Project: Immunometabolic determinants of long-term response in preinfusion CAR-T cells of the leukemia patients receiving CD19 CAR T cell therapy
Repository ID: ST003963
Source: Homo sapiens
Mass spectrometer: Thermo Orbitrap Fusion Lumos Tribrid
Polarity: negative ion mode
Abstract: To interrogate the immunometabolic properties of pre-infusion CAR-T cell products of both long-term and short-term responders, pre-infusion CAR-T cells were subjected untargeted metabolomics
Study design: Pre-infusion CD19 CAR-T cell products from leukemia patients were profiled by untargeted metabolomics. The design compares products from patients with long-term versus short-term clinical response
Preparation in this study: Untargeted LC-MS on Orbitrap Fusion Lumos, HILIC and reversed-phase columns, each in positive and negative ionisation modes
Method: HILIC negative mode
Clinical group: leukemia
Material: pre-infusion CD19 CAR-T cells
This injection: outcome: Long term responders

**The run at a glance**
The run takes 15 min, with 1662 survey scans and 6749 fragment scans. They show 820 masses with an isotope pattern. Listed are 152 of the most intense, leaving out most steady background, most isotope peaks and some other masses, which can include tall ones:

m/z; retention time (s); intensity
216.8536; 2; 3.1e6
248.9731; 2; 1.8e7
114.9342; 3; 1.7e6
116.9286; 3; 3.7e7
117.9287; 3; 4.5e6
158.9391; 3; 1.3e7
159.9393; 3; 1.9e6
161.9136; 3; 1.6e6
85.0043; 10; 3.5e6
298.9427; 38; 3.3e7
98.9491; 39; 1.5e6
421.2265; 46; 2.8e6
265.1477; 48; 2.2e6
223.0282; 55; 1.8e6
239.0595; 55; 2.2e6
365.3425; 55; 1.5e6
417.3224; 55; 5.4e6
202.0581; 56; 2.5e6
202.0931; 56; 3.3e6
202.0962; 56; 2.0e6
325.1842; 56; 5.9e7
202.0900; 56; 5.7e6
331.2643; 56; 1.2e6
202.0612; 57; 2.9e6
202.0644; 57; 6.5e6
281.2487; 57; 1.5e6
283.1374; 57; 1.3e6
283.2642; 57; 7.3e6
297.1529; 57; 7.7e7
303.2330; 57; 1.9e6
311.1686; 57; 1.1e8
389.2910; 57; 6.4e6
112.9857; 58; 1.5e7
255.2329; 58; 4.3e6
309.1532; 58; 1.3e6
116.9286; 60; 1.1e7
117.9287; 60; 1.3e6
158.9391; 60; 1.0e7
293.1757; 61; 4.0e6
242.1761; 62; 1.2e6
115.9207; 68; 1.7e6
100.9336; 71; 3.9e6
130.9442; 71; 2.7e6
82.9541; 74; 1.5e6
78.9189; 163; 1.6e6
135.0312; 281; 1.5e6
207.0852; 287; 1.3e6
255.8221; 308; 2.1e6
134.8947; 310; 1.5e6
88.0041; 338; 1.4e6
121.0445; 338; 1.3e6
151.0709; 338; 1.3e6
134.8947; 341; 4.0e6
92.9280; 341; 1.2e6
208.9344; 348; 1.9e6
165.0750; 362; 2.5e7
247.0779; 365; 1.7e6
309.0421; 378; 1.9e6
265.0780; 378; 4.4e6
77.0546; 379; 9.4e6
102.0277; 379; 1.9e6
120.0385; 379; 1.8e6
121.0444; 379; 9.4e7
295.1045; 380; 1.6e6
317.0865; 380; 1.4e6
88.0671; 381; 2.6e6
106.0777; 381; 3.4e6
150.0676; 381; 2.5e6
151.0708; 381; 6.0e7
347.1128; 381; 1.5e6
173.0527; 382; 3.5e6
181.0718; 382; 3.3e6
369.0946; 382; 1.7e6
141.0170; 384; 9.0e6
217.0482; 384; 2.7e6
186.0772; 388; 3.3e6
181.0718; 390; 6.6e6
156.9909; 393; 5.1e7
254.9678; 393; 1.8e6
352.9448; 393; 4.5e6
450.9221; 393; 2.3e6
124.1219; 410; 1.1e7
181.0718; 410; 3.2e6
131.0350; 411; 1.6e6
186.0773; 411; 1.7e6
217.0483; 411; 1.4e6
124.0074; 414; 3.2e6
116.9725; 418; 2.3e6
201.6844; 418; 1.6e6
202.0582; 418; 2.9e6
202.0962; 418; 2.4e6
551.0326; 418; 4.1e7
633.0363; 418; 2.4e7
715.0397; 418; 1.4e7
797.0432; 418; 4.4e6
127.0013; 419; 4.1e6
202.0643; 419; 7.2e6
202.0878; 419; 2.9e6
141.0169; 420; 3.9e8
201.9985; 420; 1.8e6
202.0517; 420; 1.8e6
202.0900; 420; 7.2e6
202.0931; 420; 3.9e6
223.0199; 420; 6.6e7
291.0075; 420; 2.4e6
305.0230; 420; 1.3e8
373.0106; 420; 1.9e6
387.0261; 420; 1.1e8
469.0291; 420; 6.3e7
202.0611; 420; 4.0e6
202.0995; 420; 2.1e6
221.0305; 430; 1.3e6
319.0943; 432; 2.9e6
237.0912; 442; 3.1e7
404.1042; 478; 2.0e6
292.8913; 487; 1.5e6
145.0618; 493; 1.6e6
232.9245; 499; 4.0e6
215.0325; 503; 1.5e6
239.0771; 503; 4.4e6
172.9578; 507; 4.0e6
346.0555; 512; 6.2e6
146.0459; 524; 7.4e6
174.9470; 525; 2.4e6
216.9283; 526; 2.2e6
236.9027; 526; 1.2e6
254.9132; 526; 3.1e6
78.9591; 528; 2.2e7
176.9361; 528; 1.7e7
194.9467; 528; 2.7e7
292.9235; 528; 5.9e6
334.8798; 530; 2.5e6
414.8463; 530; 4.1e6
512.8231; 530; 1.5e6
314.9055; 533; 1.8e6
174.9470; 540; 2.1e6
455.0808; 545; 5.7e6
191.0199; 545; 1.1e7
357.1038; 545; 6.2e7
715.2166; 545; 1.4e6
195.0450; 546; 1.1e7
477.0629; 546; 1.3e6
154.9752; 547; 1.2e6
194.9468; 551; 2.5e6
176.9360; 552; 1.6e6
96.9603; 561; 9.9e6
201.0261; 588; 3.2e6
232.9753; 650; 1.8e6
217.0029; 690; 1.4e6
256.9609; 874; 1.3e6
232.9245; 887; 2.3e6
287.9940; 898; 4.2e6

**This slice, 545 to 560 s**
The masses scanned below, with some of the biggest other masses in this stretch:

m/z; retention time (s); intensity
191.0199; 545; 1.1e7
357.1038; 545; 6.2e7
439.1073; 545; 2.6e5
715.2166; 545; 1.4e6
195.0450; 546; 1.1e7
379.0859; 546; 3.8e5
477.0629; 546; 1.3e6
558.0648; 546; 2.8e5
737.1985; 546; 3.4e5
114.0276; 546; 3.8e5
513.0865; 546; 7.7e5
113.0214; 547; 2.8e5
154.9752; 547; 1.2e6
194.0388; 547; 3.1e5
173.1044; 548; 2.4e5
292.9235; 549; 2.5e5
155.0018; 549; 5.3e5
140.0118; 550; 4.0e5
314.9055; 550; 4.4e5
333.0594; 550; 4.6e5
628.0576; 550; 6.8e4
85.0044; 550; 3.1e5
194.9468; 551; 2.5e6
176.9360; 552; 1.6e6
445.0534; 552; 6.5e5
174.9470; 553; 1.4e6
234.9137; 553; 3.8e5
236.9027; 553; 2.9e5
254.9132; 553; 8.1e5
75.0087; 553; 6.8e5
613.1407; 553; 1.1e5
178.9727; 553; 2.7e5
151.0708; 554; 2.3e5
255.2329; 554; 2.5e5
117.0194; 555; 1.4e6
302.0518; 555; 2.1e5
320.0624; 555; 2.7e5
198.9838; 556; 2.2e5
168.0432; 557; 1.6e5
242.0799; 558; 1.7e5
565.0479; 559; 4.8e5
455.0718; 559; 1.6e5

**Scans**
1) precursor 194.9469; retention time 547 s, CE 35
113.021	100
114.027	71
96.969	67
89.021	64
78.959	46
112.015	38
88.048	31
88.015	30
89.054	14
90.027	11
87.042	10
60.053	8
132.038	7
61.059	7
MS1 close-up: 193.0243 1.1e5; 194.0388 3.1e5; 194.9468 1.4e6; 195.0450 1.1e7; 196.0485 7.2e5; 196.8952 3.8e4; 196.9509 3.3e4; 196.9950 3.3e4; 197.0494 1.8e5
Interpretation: Reads as inorganic or metal-containing ion. This scan alone may not settle the call. Estimated probability 0.78. The spectrum may be mixed.

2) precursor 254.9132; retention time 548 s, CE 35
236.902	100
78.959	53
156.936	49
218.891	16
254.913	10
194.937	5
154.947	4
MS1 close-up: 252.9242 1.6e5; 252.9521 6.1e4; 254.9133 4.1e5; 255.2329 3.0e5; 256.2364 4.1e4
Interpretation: Reads as inorganic or metal-containing ion. Estimated probability 0.80.

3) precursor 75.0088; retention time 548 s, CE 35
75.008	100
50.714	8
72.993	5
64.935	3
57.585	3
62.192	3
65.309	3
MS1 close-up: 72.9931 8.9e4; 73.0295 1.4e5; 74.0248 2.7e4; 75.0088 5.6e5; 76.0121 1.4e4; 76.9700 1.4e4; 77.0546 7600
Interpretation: Composition C2H3O3-; not identified further. This scan alone may not settle the call.

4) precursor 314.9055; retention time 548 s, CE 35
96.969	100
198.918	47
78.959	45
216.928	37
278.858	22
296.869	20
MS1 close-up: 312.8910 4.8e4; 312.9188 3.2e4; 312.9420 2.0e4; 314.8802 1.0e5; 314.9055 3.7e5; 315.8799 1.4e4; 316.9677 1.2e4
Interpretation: Reads as inorganic or metal-containing ion. Estimated probability 0.80.

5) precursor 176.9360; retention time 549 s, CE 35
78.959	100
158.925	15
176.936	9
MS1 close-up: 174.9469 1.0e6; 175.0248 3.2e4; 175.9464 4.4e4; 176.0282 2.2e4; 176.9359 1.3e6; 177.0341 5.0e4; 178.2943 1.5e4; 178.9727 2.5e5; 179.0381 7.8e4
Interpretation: Reads as inorganic or metal-containing ion. This scan alone may not settle the call. Estimated probability 0.78.

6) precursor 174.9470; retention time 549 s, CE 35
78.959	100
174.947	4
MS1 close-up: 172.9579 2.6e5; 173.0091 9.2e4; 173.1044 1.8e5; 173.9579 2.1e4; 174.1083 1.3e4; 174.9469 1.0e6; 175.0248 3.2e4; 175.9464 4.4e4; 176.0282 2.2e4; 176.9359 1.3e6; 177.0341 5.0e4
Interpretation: Reads as inorganic or metal-containing ion. Estimated probability 0.80.

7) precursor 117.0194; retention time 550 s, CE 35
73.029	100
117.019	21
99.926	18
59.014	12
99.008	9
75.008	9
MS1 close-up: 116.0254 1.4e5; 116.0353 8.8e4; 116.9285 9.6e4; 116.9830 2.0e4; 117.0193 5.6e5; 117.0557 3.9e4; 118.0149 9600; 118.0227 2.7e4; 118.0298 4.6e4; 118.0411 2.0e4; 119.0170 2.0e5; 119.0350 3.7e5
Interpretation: [M-H]- of C4H6O4; best candidate, uncertain: Succinic acid, O=C(O)CCC(=O)O. Estimated probability 0.63.
Assigned peaks: 59.014 = C2H3O2- loss of C2H2O2; 73.029 = C3H5O2- loss of CO2; 75.008 = C2H3O3- loss of C2H2O; 99.008 = C4H3O3- loss of H2O; 117.019 = C4H5O4- (precursor)
Ranked candidates for C4H6O4 [M-H]-: 63% Succinic acid, O=C(O)CCC(=O)O; 37% other

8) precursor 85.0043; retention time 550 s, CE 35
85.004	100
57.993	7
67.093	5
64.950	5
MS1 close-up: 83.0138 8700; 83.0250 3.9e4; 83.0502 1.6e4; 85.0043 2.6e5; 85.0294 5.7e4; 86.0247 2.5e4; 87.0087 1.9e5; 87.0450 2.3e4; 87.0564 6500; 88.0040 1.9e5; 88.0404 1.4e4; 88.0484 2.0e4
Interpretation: Likely formula C2H2N2O2 ([M-H]-, ion C2HN2O2-).

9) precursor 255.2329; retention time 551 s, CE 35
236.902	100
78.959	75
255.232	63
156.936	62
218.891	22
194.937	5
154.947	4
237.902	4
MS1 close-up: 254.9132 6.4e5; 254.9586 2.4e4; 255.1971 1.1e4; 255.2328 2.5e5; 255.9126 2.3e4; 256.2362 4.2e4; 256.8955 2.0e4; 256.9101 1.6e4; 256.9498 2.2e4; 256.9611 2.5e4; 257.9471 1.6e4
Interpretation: Best ion formula, uncertain: C16H31O2-. Some main peaks are unassigned, so the spectrum may be mixed. The spectrum may be mixed.

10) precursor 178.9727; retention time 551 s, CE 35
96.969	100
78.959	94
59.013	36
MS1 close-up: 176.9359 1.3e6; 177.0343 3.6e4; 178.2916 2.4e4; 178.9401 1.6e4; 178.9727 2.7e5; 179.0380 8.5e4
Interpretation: Reads as salt cluster ion (C2H5O6PNa-). Estimated probability 0.96.

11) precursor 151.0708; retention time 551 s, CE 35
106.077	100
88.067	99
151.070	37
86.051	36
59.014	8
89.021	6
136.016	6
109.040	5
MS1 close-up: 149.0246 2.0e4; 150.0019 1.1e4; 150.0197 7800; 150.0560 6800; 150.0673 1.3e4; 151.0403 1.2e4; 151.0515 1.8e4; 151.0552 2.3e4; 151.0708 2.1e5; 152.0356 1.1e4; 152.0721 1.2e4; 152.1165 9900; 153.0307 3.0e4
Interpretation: By mass alone: 59.014 C2H3O2-. No formula scored well. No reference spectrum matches.

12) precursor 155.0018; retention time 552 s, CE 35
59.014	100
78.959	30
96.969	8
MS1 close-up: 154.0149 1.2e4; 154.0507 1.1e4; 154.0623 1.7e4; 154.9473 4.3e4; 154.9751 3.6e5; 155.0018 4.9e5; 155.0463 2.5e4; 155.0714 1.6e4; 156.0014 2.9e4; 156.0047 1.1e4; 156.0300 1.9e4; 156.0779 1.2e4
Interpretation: Reads as inorganic or metal-containing ion. Estimated probability 0.80.

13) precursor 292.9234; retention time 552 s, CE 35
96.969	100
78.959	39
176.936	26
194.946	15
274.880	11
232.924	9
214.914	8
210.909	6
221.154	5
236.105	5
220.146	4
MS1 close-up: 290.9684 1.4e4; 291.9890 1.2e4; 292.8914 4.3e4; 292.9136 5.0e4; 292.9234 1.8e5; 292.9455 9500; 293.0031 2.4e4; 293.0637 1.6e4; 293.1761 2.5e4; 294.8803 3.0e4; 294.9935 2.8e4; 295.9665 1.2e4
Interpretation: Reads as inorganic or metal-containing ion. Estimated probability 0.80.

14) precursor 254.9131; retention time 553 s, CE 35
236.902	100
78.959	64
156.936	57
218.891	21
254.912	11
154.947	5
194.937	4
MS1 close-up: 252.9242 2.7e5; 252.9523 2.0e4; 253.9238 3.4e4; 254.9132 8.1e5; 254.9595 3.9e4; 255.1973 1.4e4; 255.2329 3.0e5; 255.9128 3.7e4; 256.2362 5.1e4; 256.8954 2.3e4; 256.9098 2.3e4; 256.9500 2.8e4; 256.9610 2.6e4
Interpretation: Reads as inorganic or metal-containing ion. Estimated probability 0.80.

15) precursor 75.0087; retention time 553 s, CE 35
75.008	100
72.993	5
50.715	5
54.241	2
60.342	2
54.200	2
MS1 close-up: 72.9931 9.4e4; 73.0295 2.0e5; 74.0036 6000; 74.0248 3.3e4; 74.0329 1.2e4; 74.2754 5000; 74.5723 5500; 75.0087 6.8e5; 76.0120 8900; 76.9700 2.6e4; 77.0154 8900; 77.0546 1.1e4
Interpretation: Composition C2H3O3-; not identified further. This scan alone may not settle the call.

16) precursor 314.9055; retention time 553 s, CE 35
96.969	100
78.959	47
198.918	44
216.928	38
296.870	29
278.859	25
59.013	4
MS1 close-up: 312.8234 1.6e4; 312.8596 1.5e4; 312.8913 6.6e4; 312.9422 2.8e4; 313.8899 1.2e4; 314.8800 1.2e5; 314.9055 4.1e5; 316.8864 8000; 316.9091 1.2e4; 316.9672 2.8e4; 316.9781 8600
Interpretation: Reads as inorganic or metal-containing ion. Estimated probability 0.80.

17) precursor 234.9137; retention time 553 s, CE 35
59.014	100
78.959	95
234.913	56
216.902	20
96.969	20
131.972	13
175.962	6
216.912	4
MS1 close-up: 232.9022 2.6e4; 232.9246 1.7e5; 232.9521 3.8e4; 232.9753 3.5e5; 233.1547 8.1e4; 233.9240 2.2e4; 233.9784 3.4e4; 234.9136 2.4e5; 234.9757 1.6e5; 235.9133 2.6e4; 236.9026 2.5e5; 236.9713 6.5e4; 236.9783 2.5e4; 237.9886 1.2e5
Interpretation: Reads as inorganic or metal-containing ion. Estimated probability 0.80.

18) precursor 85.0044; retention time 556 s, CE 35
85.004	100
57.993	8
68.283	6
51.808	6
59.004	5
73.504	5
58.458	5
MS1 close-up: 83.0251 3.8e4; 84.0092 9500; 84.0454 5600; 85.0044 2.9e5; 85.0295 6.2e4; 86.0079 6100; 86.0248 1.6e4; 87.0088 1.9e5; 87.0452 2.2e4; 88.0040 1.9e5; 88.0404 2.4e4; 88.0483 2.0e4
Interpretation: Likely formula C2H2N2O2 ([M-H]-, ion C2HN2O2-).

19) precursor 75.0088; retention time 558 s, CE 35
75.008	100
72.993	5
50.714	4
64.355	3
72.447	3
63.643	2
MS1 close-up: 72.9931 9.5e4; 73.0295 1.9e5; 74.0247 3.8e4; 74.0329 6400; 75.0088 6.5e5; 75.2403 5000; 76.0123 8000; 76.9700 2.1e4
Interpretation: Composition C2H3O3-; not identified further. This scan alone may not settle the call.

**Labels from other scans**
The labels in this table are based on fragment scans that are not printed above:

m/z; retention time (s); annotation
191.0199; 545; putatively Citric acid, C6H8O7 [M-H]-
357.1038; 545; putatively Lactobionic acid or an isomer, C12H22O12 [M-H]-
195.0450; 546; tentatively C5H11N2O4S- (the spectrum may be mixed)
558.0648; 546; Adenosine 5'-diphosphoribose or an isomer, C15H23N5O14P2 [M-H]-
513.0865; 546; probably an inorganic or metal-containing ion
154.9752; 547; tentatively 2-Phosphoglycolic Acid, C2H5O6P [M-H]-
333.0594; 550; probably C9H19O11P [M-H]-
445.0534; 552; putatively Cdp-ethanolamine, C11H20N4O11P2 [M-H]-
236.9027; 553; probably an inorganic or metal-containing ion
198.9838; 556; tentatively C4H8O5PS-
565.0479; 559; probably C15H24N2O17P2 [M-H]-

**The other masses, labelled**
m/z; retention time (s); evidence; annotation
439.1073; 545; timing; probably [M-H+CH3COONa]- of the molecule that gives 357.1038 (putatively Lactobionic acid or an isomer)
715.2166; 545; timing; probably [2M-H]- of the molecule that gives 357.1038 (putatively Lactobionic acid or an isomer)
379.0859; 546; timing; probably [M+Na-2H]- of the molecule that gives 357.1038 (putatively Lactobionic acid or an isomer)
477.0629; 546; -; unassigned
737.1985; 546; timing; probably [2M+Na-2H]- of the molecule that gives 357.1038 (putatively Lactobionic acid or an isomer)
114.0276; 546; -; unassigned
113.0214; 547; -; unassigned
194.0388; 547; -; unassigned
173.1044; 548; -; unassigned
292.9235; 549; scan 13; probably an inorganic or metal-containing ion
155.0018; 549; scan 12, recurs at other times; probably an inorganic or metal-containing ion (perhaps background, or a peak's tail)
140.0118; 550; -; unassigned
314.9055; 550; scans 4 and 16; probably an inorganic or metal-containing ion
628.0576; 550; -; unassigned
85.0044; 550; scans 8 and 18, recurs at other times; probably C2H2N2O2 [M-H]- (perhaps background, or a peak's tail)
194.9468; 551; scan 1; probably an inorganic or metal-containing ion
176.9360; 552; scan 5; probably an inorganic or metal-containing ion
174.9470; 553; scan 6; probably an inorganic or metal-containing ion
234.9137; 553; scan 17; probably an inorganic or metal-containing ion
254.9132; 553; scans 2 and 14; probably an inorganic or metal-containing ion
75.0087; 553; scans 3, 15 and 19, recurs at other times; probably C2H3O3- (perhaps background, or a peak's tail)
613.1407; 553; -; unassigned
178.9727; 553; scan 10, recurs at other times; probably a salt cluster ion (perhaps background, or a peak's tail)
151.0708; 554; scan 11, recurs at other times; unassigned (perhaps background, or a peak's tail)
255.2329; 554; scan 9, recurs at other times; tentatively C16H31O2- (the spectrum may be mixed) (perhaps background, or a peak's tail)
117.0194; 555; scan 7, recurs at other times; tentatively Succinic acid, C4H6O4 [M-H]- (perhaps background, or a peak's tail)
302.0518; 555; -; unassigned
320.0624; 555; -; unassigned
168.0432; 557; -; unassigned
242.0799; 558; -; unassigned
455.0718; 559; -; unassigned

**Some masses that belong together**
- At 545 s, 5 masses probably come from one molecule, putatively Lactobionic acid or an isomer (C12H22O12): 357.1038 [M-H]-, 379.0859 [M+Na-2H]-, 439.1073 [M-H+CH3COONa]-, 715.2166 [2M-H]- and 737.1985 [2M+Na-2H]-.